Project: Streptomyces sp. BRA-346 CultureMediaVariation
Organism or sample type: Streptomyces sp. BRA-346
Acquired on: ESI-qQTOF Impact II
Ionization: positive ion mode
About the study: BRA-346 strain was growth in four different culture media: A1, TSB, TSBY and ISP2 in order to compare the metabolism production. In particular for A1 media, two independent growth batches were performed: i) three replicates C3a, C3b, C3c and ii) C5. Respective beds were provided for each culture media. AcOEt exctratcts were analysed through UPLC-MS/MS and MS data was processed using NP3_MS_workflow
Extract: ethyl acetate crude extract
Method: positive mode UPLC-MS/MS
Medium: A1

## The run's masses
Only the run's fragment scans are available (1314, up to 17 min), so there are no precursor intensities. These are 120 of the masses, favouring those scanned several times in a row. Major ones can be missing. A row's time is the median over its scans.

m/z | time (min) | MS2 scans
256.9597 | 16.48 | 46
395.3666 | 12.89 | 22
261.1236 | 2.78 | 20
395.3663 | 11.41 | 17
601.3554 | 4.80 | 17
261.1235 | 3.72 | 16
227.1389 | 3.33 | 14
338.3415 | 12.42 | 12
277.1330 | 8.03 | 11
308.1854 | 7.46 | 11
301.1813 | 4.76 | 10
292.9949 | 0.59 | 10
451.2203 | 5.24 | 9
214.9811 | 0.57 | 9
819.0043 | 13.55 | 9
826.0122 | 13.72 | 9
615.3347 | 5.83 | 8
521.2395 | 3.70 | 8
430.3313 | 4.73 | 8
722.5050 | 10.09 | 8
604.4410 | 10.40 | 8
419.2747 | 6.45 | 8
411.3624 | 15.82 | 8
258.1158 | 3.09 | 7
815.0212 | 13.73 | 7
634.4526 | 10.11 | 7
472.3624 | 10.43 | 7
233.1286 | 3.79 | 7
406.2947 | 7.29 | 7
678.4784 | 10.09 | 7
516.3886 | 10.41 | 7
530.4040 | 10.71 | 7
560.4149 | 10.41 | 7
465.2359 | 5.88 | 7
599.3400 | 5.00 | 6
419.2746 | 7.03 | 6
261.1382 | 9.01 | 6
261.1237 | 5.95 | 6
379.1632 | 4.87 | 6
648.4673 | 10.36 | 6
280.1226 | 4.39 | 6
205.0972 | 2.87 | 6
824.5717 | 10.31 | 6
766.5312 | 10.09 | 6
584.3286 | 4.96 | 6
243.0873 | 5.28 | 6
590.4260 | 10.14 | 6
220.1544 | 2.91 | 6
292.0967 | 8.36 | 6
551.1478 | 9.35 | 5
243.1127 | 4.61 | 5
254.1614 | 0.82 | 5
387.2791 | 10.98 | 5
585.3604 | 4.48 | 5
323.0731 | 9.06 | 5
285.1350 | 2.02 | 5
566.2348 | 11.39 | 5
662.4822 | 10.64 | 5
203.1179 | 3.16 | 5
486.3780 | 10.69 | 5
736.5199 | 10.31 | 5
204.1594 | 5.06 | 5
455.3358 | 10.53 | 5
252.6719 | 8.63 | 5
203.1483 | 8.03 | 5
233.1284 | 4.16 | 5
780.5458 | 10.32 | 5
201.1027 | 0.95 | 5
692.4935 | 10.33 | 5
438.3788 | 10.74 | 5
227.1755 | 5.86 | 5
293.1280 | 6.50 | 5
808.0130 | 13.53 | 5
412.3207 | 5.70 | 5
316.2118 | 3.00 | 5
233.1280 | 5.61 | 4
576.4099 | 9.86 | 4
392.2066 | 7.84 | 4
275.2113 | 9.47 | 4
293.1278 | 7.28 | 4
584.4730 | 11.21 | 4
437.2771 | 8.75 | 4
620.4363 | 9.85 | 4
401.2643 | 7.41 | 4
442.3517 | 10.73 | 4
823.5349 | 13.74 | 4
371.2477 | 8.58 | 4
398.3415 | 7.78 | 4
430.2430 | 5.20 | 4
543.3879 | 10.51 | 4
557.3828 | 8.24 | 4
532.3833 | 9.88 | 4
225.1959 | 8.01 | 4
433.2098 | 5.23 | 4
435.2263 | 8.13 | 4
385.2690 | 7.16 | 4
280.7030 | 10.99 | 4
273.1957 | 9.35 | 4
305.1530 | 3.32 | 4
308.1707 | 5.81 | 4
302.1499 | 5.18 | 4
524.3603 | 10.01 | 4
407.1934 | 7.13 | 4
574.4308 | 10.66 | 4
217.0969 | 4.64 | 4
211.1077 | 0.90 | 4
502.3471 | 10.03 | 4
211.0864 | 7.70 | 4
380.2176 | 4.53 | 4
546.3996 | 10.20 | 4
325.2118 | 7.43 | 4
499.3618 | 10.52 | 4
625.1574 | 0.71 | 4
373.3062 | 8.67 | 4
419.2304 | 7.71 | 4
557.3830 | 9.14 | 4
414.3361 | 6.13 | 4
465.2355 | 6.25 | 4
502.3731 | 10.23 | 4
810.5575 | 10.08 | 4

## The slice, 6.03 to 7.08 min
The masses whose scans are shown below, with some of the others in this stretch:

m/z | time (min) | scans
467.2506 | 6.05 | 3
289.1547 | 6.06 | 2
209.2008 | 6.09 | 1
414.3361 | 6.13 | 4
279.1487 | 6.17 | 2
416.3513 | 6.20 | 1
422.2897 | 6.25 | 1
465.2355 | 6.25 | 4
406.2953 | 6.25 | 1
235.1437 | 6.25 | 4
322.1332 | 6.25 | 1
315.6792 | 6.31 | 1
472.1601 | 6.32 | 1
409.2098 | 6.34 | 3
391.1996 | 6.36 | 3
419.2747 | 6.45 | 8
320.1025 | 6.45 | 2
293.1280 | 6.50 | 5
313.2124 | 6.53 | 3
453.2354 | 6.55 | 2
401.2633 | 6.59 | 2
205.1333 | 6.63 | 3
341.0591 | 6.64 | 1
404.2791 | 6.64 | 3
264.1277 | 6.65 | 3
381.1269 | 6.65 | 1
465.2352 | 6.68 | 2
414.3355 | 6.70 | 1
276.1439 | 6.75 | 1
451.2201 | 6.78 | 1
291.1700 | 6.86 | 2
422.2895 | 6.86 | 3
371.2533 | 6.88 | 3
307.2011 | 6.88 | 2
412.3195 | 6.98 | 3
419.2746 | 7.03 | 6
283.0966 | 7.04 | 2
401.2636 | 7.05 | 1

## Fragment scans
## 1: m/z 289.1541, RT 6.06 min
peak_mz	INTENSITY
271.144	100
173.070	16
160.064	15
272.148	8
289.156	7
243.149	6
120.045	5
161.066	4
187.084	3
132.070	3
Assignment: Likely formula C16H20N2O3 ([M+H]+, ion C16H21N2O3+). (p = 0.99). Class: Diazanaphthalenes.
Ranked candidates for C16H20N2O3 [M+H]+: O=C(O)CCCCCCCc1nc(=O)c2ccccc2[nH]1 (in silico): 0.14; not listed: 0.86
Peak formulas, by exact mass: 120.045 C7H6NO+ (C9H15NO2 lost); 160.064 C9H8N2O+•; 243.149 C15H19N2O+ (CH2O2 lost); 271.144 C16H19N2O2+ (H2O lost); 289.156 C16H21N2O3+ precursor

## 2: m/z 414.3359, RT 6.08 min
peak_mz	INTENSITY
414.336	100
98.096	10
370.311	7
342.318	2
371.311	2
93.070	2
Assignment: Likely formula C27H43NO2 ([M+H]+, ion C27H44NO2+). (p = 0.82).
Ranked candidates for C27H43NO2 [M+H]+: Ziebeimine, CC1CCC2C(C)C3=C(CN2C1)C1CC2C(CC(O)C4CC(O)CCC42C)C1CC3: 0.22; Rubijervine, CC1CCC2C(C)C3C(CC4C5CC=C6CC(O)CCC6(C)C5CC(O)C43C)N2C1: 0.14; not listed: 0.64
Peak formulas, by exact mass: 93.070 C7H9+; 98.096 C6H12N+; 342.318 C24H40N+ (C3H4O2 lost); 370.311 C25H40NO+ (C2H4O lost); 414.336 C27H44NO2+ precursor

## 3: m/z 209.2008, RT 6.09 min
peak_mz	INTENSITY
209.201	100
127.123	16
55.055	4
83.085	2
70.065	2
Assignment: Likely formula C13H24N2 ([M+H]+, ion C13H25N2+). (p = 0.83).
Peak formulas, by exact mass: 55.055 C4H7+ (C9H18N2 lost); 70.065 C4H8N+ (C9H17N lost); 83.085 C6H11+ (C7H14N2 lost); 127.123 C7H15N2+ (C6H10 lost); 209.201 C13H25N2+ precursor

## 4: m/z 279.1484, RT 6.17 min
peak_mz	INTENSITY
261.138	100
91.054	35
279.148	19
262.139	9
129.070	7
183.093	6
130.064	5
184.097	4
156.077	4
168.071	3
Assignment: Likely formula C18H18N2O ([M+H]+, ion C18H19N2O+). (p = 0.99).
Ranked candidates for C18H18N2O [M+H]+: OC(Cc1ccccc1)c1ncc(Cc2ccccc2)[nH]1 (in silico): 0.10; phenyl-[5-(2-phenylethyl)-1H-imidazol-2-yl]methanol, OC(c1ccccc1)c1ncc(CCc2ccccc2)[nH]1: 0.07; 1-(5-benzyl-2-phenyl-1H-imidazol-4-yl)ethanol, CC(O)c1nc(-c2ccccc2)[nH]c1Cc1ccccc1: 0.03; not listed: 0.80
Peak formulas, by exact mass: 91.054 C7H7+ (C11H12N2O lost); 129.070 C10H9+ (C8H10N2O lost); 130.064 C9H8N+ (C9H11NO lost); 261.138 C18H17N2+ (H2O lost); 279.148 C18H19N2O+ precursor

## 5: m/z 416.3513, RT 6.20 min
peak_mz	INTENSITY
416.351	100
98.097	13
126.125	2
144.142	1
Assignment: Composition C27H46NO2+; not identified further. (p = 0.96). Class: Steroids and steroid derivatives.
Ranked candidates for C27H45NO2 [M+H]+: Teinemine, CC1CCC(C(C)C2C(O)CC3C4CC=C5CC(O)CCC5(C)C4CCC32C)NC1: 0.45; CC1CCC(C(C)C2C(O)CC3C4CCC5=CC(O)CCC5(C)C4CCC32C)NC1: 0.05; not listed: 0.50
Peak formulas, by exact mass: 98.097 C6H12N+; 416.351 C27H46NO2+ precursor

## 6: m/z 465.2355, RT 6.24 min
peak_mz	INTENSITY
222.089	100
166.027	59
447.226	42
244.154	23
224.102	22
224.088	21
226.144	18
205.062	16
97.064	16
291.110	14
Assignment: Precursor loses H2O to 447.226. Ranked ion formulas (unconfirmed): C22H33N4O7+ 0.09. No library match.

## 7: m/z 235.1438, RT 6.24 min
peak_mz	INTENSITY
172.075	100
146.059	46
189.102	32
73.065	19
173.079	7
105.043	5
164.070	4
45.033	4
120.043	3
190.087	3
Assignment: Likely formula C13H18N2O2 ([M+H]+, ion C13H19N2O2+). (p = 0.71).
Peak formulas, by exact mass: 73.065 C4H9O+ (C9H10N2O lost); 146.059 C9H8NO+ (C4H11NO lost); 172.075 C11H10NO+; 189.102 C11H13N2O+ (C2H6O lost)

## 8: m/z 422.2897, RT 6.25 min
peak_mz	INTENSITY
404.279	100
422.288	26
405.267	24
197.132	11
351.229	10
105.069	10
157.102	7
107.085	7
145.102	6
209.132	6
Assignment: Tentative composition C24H40NO5+. (p = 0.80).
Ranked candidates for C24H39NO5 [M+H]+: COCCNC(C)C1CCC2(O)C3=CC(=O)C4CC(O)C(O)CC4(C)C3CCC12C: 0.05; CN(CCO)CC(O)C1CCC2C3=CC(=O)C4CC(O)C(O)CC4(C)C3CCC21C: 0.05; not listed: 0.90
Peak formulas, by exact mass: 105.069 C8H9+; 107.085 C8H11+; 157.102 C12H13+; 197.132 C15H17+; 209.132 C16H17+; 404.279 C24H38NO4+ (H2O lost); 422.288 C24H40NO5+ precursor

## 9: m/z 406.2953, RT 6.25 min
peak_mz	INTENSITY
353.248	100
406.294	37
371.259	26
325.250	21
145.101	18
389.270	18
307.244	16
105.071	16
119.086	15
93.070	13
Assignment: Composition C24H40NO4+; not identified further. (p = 0.99). Class: Steroids and steroid derivatives.
Peak formulas, by exact mass: 93.070 C7H9+; 119.086 C9H11+; 145.101 C11H13+; 307.244 C23H31+; 353.248 C24H33O2+ (2 H2O + NH3 lost); 371.259 C24H35O3+ (H2O + NH3 lost); 389.270 C24H37O4+ (NH3 lost); 406.294 C24H40NO4+ precursor

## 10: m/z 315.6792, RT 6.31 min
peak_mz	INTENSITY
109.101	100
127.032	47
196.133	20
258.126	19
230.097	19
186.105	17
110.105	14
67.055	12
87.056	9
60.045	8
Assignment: Low-mass fragments fit 109.101 C8H13+, 87.056 C3H7N2O+, 67.055 C5H7+, 60.045 C2H6NO+. No formula scored well. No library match.

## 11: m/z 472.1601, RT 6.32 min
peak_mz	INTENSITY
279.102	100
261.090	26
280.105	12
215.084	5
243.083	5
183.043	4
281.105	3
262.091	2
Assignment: Level 2: Echoside C | C24H22O9 | [M+NH4]+ | C1(C(=O)O)OC(Oc2c(-c3ccccc3)cc(O)c(-c3ccccc3)c2O)C(O)C(O)C1O Regioisomers cannot be ruled out by MS2.
Peak formulas, by exact mass: 261.090 C18H13O2+; 279.102 C18H15O3+ (C6H11NO6 lost)

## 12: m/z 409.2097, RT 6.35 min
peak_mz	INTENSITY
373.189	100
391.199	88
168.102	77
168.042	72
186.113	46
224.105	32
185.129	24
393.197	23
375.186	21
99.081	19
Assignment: Precursor loses H2O to 391.199, 2 H2O to 373.189. Ranked ion formulas (unconfirmed): C22H30N2NaO4+ 0.11. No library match.

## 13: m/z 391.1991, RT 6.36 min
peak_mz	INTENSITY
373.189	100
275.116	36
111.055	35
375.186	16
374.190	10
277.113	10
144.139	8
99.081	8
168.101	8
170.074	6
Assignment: Precursor loses H2O to 373.189. Low-mass fragments fit 144.139 C8H18NO+, 111.055 C5H7N2O+. No formula scored well. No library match.

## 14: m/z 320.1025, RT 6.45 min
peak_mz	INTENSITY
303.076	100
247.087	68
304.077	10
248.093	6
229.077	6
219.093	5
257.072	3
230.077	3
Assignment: Likely formula C18H13N3O3 ([M+H]+, ion C18H14N3O3+). (p = 0.71).
Peak formulas, by exact mass: 229.077 C16H9N2+ (C2H5NO3 lost); 247.087 C16H11N2O+ (C2H3NO2 lost); 303.076 C18H11N2O3+ (NH3 lost)

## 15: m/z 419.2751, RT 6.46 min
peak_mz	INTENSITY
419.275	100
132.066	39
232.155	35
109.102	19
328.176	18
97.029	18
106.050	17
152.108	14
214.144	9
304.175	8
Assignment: Likely formula C20H38N2O7 ([M+H]+, ion C20H39N2O7+). (p = 0.86).
Peak formulas, by exact mass: 97.029 C5H5O2+; 106.050 C3H8NO3+; 109.102 C8H13+; 132.066 C5H10NO3+; 152.108 C9H14NO+; 214.144 C11H20NO3+; 232.155 C11H22NO4+ (C9H17NO3 lost); 304.175 C14H26NO6+ (C6H13NO lost); 419.275 C20H39N2O7+ precursor

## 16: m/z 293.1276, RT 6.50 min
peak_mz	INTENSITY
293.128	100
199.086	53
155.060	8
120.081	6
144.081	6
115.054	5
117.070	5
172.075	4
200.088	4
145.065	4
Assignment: Tentatively 4-({5-[(4-hydroxyphenyl)methyl]pyrazin-2-yl}methyl)phenol, Oc1ccc(Cc2cnc(Cc3ccc(O)cc3)cn2)cc1 or a related isomer (C18H16N2O2, [M+H]+). (p = 0.53). Class: Phenols.
Ranked candidates for C18H16N2O2 [M+H]+: 4-({5-[(4-hydroxyphenyl)methyl]pyrazin-2-yl}methyl)phenol, Oc1ccc(Cc2cnc(Cc3ccc(O)cc3)cn2)cc1: 0.42; Lentzeacin C, Oc1ccc(Cc2cncc(Cc3ccc(O)cc3)n2)cc1: 0.04; not listed: 0.54
Peak formulas, by exact mass: 115.054 C9H7+ (C9H10N2O2 lost); 117.070 C9H9+ (C9H8N2O2 lost); 120.081 C8H10N+ (C10H7NO2 lost); 144.081 C10H10N+ (C8H7NO2 lost); 145.065 C10H9O+ (C8H8N2O lost); 155.060 C10H7N2+ (C8H10O2 lost); 172.075 C11H10NO+ (C7H7NO lost); 199.086 C12H11N2O+ (C6H6O lost); 293.128 C18H17N2O2+ precursor

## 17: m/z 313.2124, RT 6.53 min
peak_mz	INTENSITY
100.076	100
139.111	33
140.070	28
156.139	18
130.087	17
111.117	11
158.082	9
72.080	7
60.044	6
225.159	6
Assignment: Composition C16H29N2O4+; not identified further. (p = 0.99).
Peak formulas, by exact mass: 60.044 C2H6NO+; 72.080 C4H10N+; 100.076 C5H10NO+; 111.117 C8H15+; 130.087 C6H12NO2+ (C10H17NO2 lost); 140.070 C7H10NO2+ (C9H19NO2 lost); 158.082 C7H12NO3+ (C9H17NO lost); 225.159 C12H21N2O2+ (C4H8O2 lost)

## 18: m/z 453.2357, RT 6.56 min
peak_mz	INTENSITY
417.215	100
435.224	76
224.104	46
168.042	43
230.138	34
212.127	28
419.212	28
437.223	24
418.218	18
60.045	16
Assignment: Precursor loses H2O to 435.224, 2 H2O to 417.215. Low-mass fragments fit 60.045 C2H6NO+. No formula scored well. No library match.

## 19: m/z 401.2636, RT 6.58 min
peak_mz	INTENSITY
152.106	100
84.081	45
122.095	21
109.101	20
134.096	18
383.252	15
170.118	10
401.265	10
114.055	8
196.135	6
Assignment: Likely formula C20H36N2O6 ([M+H]+, ion C20H37N2O6+). (p = 0.95).
Ranked candidates for C20H36N2O6 [M+H]+: C=C(C)CC(NC(=O)C(CO)NC(=O)CCCCC(C)C)C(O)C1(CO)CO1 (in silico): 0.19; not listed: 0.81
Peak formulas, by exact mass: 84.081 C5H10N+; 109.101 C8H13+; 114.055 C5H8NO2+; 134.096 C9H12N+; 152.106 C9H14NO+; 170.118 C9H16NO2+; 383.252 C20H35N2O5+ (H2O lost); 401.265 C20H37N2O6+ precursor

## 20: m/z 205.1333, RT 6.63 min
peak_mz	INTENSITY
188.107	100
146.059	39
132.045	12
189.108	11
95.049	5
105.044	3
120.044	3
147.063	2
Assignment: Composition C12H17N2O+; not identified further. (p = 0.98).
Ranked candidates for C12H16N2O [M+H]+: 2-(2-methylpropyl)-2,3-dihydro-1H-quinazolin-4-one, CC(C)CC1NC(=O)c2ccccc2N1: 0.43; not listed: 0.57
Peak formulas, by exact mass: 95.049 C6H7O+ (C6H10N2 lost); 132.045 C8H6NO+ (C4H11N lost); 146.059 C9H8NO+ (C3H9N lost); 188.107 C12H14NO+ (NH3 lost)

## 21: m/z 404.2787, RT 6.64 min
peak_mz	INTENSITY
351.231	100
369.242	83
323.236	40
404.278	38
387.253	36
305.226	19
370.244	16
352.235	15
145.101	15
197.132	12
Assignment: Composition C24H38NO4+; not identified further. (p = 1.00). Class: Steroids and steroid derivatives.
Peak formulas, by exact mass: 145.101 C11H13+; 197.132 C15H17+; 305.226 C23H29+; 323.236 C23H31O+; 351.231 C24H31O2+ (2 H2O + NH3 lost); 369.242 C24H33O3+ (H2O + NH3 lost); 387.253 C24H35O4+ (NH3 lost); 404.278 C24H38NO4+ precursor

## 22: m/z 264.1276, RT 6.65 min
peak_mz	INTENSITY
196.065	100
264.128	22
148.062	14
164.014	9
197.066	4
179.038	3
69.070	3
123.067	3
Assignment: Likely formula C12H17N5S ([M+H]+, ion C12H18N5S+). (p = 0.99). Class: Imidazopyrimidines.
Ranked candidates for C12H17N5S [M+H]+: CSc1nc(NCC=C(C)C)c2ncn(C)c2n1: 0.48; CSc1nc(NCC=C(C)C)c2c(ncn2C)n1: 0.05; CSc1nc(NCC=C(C)C)c2n[nH]c(C)c2n1: 0.03; CSc1nc(NCC=C(C)C)c2[nH]c(C)nc2n1 (in silico): 0.03; not listed: 0.41
Peak formulas, by exact mass: 148.062 C6H6N5+ (C6H12S lost); 196.065 C7H10N5S+ (C5H8 lost); 264.128 C12H18N5S+ precursor

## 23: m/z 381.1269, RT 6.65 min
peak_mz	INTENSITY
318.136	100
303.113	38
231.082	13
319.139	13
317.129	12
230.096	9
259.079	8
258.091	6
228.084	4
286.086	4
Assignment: Ranked ion formulas (unconfirmed): C21H21N2O3S+ 0.73. The first would be C21H20N2O3S as [M+H]+. Under C21H21N2O3S+: assigned ions: 317.129 C20H17N2O2+, 303.113 C19H15N2O2+, 259.079 C15H15O2S+, 258.091 C18H12NO+, 230.096 C17H12N+. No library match.

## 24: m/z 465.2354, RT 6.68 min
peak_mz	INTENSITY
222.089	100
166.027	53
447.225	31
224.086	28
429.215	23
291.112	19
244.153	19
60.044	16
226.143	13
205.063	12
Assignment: Precursor loses H2O to 447.225, 2 H2O to 429.215. Low-mass fragments fit 60.044 C2H6NO+. No formula scored well. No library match.

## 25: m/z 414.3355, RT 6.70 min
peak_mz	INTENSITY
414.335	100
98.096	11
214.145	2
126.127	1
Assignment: Tentative composition C27H44NO2+. (p = 0.89). Class: Steroids and steroid derivatives.
Ranked candidates for C27H43NO2 [M+H]+: Veralkamine, CC1CCC(C(C)C2(C)C3=CCC4C(CC=C5CC(O)CCC54C)C3CC2O)NC1: 0.42; Ziebeimine, CC1CCC2C(C)C3=C(CN2C1)C1CC2C(CC(O)C4CC(O)CCC42C)C1CC3: 0.19; CC1CCC2C(C)C3C(CC4C5CC=C6CC(O)CCC6(C)C5CCC43C)ON2C1: 0.03; not listed: 0.36
Peak formulas, by exact mass: 98.096 C6H12N+; 126.127 C8H16N+; 414.335 C27H44NO2+ precursor

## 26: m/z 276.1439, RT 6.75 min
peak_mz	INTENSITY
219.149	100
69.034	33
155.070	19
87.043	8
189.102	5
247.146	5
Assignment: Low-mass fragments fit 87.043 C4H7O2+. No formula scored well. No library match.

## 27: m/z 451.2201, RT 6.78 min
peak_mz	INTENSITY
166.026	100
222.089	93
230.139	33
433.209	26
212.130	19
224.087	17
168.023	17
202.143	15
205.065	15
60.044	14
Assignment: Precursor loses H2O to 433.209. Low-mass fragments fit 60.044 C2H6NO+. No formula scored well. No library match.

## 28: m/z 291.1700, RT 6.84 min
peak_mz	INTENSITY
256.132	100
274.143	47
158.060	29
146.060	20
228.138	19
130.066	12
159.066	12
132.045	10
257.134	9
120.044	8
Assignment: Composition C16H23N2O3+; not identified further. (p = 1.00).
Peak formulas, by exact mass: 120.044 C7H6NO+ (C9H17NO2 lost); 132.045 C8H6NO+ (C8H17NO2 lost); 146.060 C9H8NO+ (C7H15NO2 lost); 158.060 C10H8NO+ (C6H15NO2 lost); 228.138 C15H18NO+ (CH5NO2 lost); 256.132 C16H18NO2+ (H2O + NH3 lost); 274.143 C16H20NO3+ (NH3 lost)

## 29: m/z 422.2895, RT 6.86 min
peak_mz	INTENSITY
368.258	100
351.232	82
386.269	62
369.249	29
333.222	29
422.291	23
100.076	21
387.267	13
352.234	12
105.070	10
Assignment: Likely formula C24H39NO5 ([M+H]+, ion C24H40NO5+). (p = 0.92). Class: Steroids and steroid derivatives.
Peak formulas, by exact mass: 100.076 C5H10NO+; 105.070 C8H9+; 333.222 C24H29O+; 351.232 C24H31O2+; 368.258 C24H34NO2+ (3 H2O lost); 386.269 C24H36NO3+ (2 H2O lost); 422.291 C24H40NO5+ precursor

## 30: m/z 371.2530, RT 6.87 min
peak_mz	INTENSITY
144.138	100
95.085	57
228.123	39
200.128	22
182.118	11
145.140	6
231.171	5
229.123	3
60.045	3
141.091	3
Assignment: Likely formula C19H34N2O5 ([M+H]+, ion C19H35N2O5+). (p = 0.86).
Peak formulas, by exact mass: 95.085 C7H11+; 144.138 C8H18NO+; 182.118 C10H16NO2+ (C9H19NO3 lost); 200.128 C10H18NO3+ (C9H17NO2 lost); 228.123 C11H18NO4+ (C8H17NO lost); 231.171 C11H23N2O3+ (C8H12O2 lost)

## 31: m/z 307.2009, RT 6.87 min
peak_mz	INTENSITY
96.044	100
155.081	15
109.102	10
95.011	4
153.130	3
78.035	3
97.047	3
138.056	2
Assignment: Tentative composition C17H27N2O3+. (p = 0.57).
Peak formulas, by exact mass: 96.044 C5H6NO+; 109.102 C8H13+ (C9H14N2O3 lost); 155.081 C7H11N2O2+ (C10H16O lost)

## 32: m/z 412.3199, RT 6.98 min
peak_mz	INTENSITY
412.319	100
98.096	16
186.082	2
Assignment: Composition C27H42NO2+; not identified further. A better scan would help confirm this. (p = 0.98).
Peak formulas, by exact mass: 98.096 C6H12N+; 412.319 C27H42NO2+ precursor

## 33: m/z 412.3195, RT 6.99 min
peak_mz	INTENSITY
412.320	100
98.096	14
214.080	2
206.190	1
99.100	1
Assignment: Composition C27H42NO2+; not identified further. (p = 1.00).
Peak formulas, by exact mass: 98.096 C6H12N+; 206.190 C14H24N+; 412.320 C27H42NO2+ precursor

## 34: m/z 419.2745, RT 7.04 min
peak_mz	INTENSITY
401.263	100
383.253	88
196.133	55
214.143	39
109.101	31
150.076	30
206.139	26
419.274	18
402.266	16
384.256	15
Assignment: Tentative composition C20H39N2O7+. (p = 0.81).
Peak formulas, by exact mass: 109.101 C8H13+; 150.076 C5H12NO4+; 196.133 C11H18NO2+; 206.139 C9H20NO4+; 214.143 C11H20NO3+; 383.253 C20H35N2O5+ (2 H2O lost); 401.263 C20H37N2O6+ (H2O lost); 419.274 C20H39N2O7+ precursor

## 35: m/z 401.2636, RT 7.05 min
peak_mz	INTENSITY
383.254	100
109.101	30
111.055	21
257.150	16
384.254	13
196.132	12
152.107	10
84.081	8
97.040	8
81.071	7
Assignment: Composition C20H37N2O6+; not identified further. (p = 0.98).
Peak formulas, by exact mass: 84.081 C5H10N+; 97.040 C4H5N2O+; 109.101 C8H13+; 111.055 C5H7N2O+; 152.107 C9H14NO+; 257.150 C12H21N2O4+ (C8H16O2 lost); 383.254 C20H35N2O5+ (H2O lost)

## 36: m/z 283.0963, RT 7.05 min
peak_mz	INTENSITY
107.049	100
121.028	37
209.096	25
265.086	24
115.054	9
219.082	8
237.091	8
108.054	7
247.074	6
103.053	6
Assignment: Composition C17H15O4+; not identified further. (p = 1.00).
Peak formulas, by exact mass: 107.049 C7H7O+ (C10H8O3 lost); 115.054 C9H7+ (C8H8O4 lost); 121.028 C7H5O2+ (C10H10O2 lost); 209.096 C15H13O+ (C2H2O3 lost); 237.091 C16H13O2+ (CH2O2 lost); 247.074 C17H11O2+ (2 H2O lost); 265.086 C17H13O3+ (H2O lost)

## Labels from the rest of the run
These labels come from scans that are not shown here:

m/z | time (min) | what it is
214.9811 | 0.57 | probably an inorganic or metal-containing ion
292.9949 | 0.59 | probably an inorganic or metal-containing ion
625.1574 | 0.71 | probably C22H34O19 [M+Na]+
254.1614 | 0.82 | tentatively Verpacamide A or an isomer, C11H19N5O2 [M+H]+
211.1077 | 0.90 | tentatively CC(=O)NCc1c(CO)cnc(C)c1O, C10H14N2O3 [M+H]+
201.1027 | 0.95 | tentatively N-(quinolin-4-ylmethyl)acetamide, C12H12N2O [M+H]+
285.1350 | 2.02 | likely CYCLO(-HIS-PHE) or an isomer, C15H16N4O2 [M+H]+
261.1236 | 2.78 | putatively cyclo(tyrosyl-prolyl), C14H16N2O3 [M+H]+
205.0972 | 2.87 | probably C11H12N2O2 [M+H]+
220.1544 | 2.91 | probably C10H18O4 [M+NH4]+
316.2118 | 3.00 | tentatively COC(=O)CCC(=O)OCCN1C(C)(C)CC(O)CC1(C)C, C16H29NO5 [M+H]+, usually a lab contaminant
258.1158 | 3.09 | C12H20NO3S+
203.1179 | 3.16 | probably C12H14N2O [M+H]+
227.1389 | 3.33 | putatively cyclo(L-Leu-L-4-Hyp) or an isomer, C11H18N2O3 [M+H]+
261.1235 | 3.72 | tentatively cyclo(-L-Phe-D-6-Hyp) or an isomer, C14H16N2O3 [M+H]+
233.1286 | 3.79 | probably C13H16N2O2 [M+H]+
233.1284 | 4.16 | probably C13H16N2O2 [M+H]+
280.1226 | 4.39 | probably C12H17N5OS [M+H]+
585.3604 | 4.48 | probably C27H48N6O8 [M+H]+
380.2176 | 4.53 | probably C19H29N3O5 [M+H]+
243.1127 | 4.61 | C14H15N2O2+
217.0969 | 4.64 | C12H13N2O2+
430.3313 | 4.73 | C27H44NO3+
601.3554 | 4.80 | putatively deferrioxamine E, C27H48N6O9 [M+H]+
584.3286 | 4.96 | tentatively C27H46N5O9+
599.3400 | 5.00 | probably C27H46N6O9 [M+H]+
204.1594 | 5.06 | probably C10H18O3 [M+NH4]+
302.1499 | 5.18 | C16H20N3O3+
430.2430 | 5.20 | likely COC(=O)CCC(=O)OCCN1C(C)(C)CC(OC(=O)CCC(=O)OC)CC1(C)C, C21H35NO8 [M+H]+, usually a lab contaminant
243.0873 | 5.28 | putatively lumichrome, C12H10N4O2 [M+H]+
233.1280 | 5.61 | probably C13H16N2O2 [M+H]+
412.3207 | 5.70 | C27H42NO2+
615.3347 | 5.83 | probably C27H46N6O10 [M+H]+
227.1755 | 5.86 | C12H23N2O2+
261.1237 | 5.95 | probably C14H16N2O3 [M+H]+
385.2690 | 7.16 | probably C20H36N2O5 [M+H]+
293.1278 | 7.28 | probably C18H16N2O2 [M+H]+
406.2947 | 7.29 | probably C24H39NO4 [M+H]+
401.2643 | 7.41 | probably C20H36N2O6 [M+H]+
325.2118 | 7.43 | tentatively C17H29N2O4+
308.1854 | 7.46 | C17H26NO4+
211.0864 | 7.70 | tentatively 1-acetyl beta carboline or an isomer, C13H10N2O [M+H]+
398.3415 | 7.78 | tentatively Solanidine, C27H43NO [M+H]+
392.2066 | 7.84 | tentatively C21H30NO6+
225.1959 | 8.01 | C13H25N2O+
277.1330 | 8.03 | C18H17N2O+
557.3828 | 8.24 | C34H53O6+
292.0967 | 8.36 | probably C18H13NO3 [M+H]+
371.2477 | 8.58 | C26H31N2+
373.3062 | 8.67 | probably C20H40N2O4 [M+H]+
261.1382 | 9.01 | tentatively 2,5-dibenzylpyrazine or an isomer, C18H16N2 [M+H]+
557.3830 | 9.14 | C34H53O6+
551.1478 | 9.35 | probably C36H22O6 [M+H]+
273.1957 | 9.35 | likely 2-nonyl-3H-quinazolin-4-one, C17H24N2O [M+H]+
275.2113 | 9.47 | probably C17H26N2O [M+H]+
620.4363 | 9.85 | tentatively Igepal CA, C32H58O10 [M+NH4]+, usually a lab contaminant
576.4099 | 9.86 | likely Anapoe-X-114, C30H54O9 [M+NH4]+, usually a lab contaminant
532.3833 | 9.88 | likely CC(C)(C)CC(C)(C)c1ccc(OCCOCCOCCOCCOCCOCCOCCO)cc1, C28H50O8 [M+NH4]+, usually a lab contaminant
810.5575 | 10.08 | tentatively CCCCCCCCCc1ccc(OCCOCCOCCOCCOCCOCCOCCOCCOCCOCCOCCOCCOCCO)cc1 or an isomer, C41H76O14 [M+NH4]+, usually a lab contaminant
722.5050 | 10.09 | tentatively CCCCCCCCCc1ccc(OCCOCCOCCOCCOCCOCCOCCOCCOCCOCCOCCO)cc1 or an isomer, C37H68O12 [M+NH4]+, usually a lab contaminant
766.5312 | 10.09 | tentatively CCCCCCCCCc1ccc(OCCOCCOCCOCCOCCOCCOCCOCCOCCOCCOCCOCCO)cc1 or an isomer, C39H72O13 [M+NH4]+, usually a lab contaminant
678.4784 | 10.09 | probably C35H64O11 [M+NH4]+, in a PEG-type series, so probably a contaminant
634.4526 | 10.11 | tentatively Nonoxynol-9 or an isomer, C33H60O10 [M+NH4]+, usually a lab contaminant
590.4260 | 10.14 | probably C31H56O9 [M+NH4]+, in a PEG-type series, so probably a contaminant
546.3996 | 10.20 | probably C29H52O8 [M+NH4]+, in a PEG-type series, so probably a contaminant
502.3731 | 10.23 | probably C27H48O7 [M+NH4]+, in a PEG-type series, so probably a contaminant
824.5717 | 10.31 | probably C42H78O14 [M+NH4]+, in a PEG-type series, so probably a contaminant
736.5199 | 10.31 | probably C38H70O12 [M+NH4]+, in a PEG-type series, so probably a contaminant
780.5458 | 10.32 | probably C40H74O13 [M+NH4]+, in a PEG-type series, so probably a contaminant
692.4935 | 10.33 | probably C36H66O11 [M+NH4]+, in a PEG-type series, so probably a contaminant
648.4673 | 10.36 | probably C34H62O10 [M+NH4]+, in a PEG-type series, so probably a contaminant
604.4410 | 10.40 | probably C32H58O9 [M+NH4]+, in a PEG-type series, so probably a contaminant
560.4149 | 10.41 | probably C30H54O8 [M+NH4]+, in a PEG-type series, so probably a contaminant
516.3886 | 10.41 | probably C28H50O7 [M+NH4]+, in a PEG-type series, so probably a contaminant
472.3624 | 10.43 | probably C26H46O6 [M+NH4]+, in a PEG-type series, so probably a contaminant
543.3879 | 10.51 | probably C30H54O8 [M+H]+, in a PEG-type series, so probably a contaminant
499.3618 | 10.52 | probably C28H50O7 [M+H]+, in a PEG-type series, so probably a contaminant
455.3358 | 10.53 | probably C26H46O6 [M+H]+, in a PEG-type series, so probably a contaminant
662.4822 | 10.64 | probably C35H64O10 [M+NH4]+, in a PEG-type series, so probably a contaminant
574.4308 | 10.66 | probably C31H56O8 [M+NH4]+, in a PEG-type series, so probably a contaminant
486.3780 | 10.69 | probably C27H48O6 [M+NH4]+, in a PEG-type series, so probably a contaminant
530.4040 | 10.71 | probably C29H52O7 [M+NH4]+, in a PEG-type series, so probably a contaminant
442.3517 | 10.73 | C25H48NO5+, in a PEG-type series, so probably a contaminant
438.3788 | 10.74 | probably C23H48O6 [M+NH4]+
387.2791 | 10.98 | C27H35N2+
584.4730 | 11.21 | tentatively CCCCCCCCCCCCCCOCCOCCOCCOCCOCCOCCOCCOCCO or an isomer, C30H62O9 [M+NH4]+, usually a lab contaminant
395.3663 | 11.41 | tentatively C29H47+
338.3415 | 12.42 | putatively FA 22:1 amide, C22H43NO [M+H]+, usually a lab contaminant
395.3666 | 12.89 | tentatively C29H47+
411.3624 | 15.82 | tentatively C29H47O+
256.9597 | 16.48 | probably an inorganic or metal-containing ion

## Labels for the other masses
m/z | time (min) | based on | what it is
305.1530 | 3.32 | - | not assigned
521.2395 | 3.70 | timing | probably [2M+H]+ of the molecule that gives 261.1235 (tentatively cyclo(-L-Phe-D-6-Hyp) or an isomer)
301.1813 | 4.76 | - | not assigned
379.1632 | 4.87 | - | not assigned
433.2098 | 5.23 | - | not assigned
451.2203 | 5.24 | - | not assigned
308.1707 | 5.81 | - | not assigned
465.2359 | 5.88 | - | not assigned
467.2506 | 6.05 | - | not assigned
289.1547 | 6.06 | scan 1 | probably C16H20N2O3 [M+H]+
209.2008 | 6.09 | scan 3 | probably C13H24N2 [M+H]+
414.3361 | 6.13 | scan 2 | probably C27H43NO2 [M+H]+
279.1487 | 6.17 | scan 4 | probably C18H18N2O [M+H]+
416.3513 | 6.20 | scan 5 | C27H46NO2+
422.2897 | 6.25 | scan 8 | tentatively C24H40NO5+
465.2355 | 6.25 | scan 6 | not assigned
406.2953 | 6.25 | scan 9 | C24H40NO4+
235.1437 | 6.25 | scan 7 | probably C13H18N2O2 [M+H]+
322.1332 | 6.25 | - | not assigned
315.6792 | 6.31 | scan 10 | not assigned
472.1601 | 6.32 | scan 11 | putatively Echoside C or an isomer, C24H22O9 [M+NH4]+
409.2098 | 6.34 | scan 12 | not assigned
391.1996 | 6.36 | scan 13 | not assigned
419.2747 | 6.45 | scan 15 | probably C20H38N2O7 [M+H]+
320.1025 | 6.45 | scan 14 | probably C18H13N3O3 [M+H]+
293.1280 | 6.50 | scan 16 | tentatively 4-({5-[(4-hydroxyphenyl)methyl]pyrazin-2-yl}methyl)phenol or an isomer, C18H16N2O2 [M+H]+
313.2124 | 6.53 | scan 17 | C16H29N2O4+
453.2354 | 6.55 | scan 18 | not assigned
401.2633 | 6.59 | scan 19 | probably C20H36N2O6 [M+H]+
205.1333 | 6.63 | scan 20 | C12H17N2O+
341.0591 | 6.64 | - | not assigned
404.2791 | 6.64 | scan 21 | C24H38NO4+
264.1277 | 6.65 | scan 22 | probably C12H17N5S [M+H]+
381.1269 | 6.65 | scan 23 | not assigned
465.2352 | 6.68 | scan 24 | not assigned
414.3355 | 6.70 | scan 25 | tentatively C27H44NO2+
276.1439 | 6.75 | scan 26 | not assigned
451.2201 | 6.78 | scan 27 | not assigned
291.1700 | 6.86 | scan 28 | C16H23N2O3+
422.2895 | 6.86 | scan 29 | probably C24H39NO5 [M+H]+
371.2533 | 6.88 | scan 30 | probably C19H34N2O5 [M+H]+
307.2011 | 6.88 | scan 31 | tentatively C17H27N2O3+
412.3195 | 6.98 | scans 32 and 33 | probably C27H42NO2+
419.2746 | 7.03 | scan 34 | tentatively C20H39N2O7+
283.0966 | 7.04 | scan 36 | C17H15O4+
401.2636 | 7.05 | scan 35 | C20H37N2O6+
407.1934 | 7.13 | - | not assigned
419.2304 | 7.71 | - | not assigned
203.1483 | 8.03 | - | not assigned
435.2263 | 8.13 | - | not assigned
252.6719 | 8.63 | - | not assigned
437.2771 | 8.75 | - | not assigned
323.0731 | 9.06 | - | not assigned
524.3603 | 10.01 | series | likely an ethoxylated polymer, one of a series with steps of C2H4O
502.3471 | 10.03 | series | likely an ethoxylated polymer, one of a series with steps of C2H4O
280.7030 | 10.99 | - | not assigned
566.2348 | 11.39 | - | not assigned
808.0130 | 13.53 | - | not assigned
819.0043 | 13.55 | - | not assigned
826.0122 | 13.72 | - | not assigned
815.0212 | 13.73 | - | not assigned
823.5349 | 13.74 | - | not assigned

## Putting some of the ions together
- At 3.72 min, 2 masses probably come from one molecule, tentatively cyclo(-L-Phe-D-6-Hyp) or an isomer (C14H16N2O3): 261.1235 [M+H]+ and 521.2395 [2M+H]+.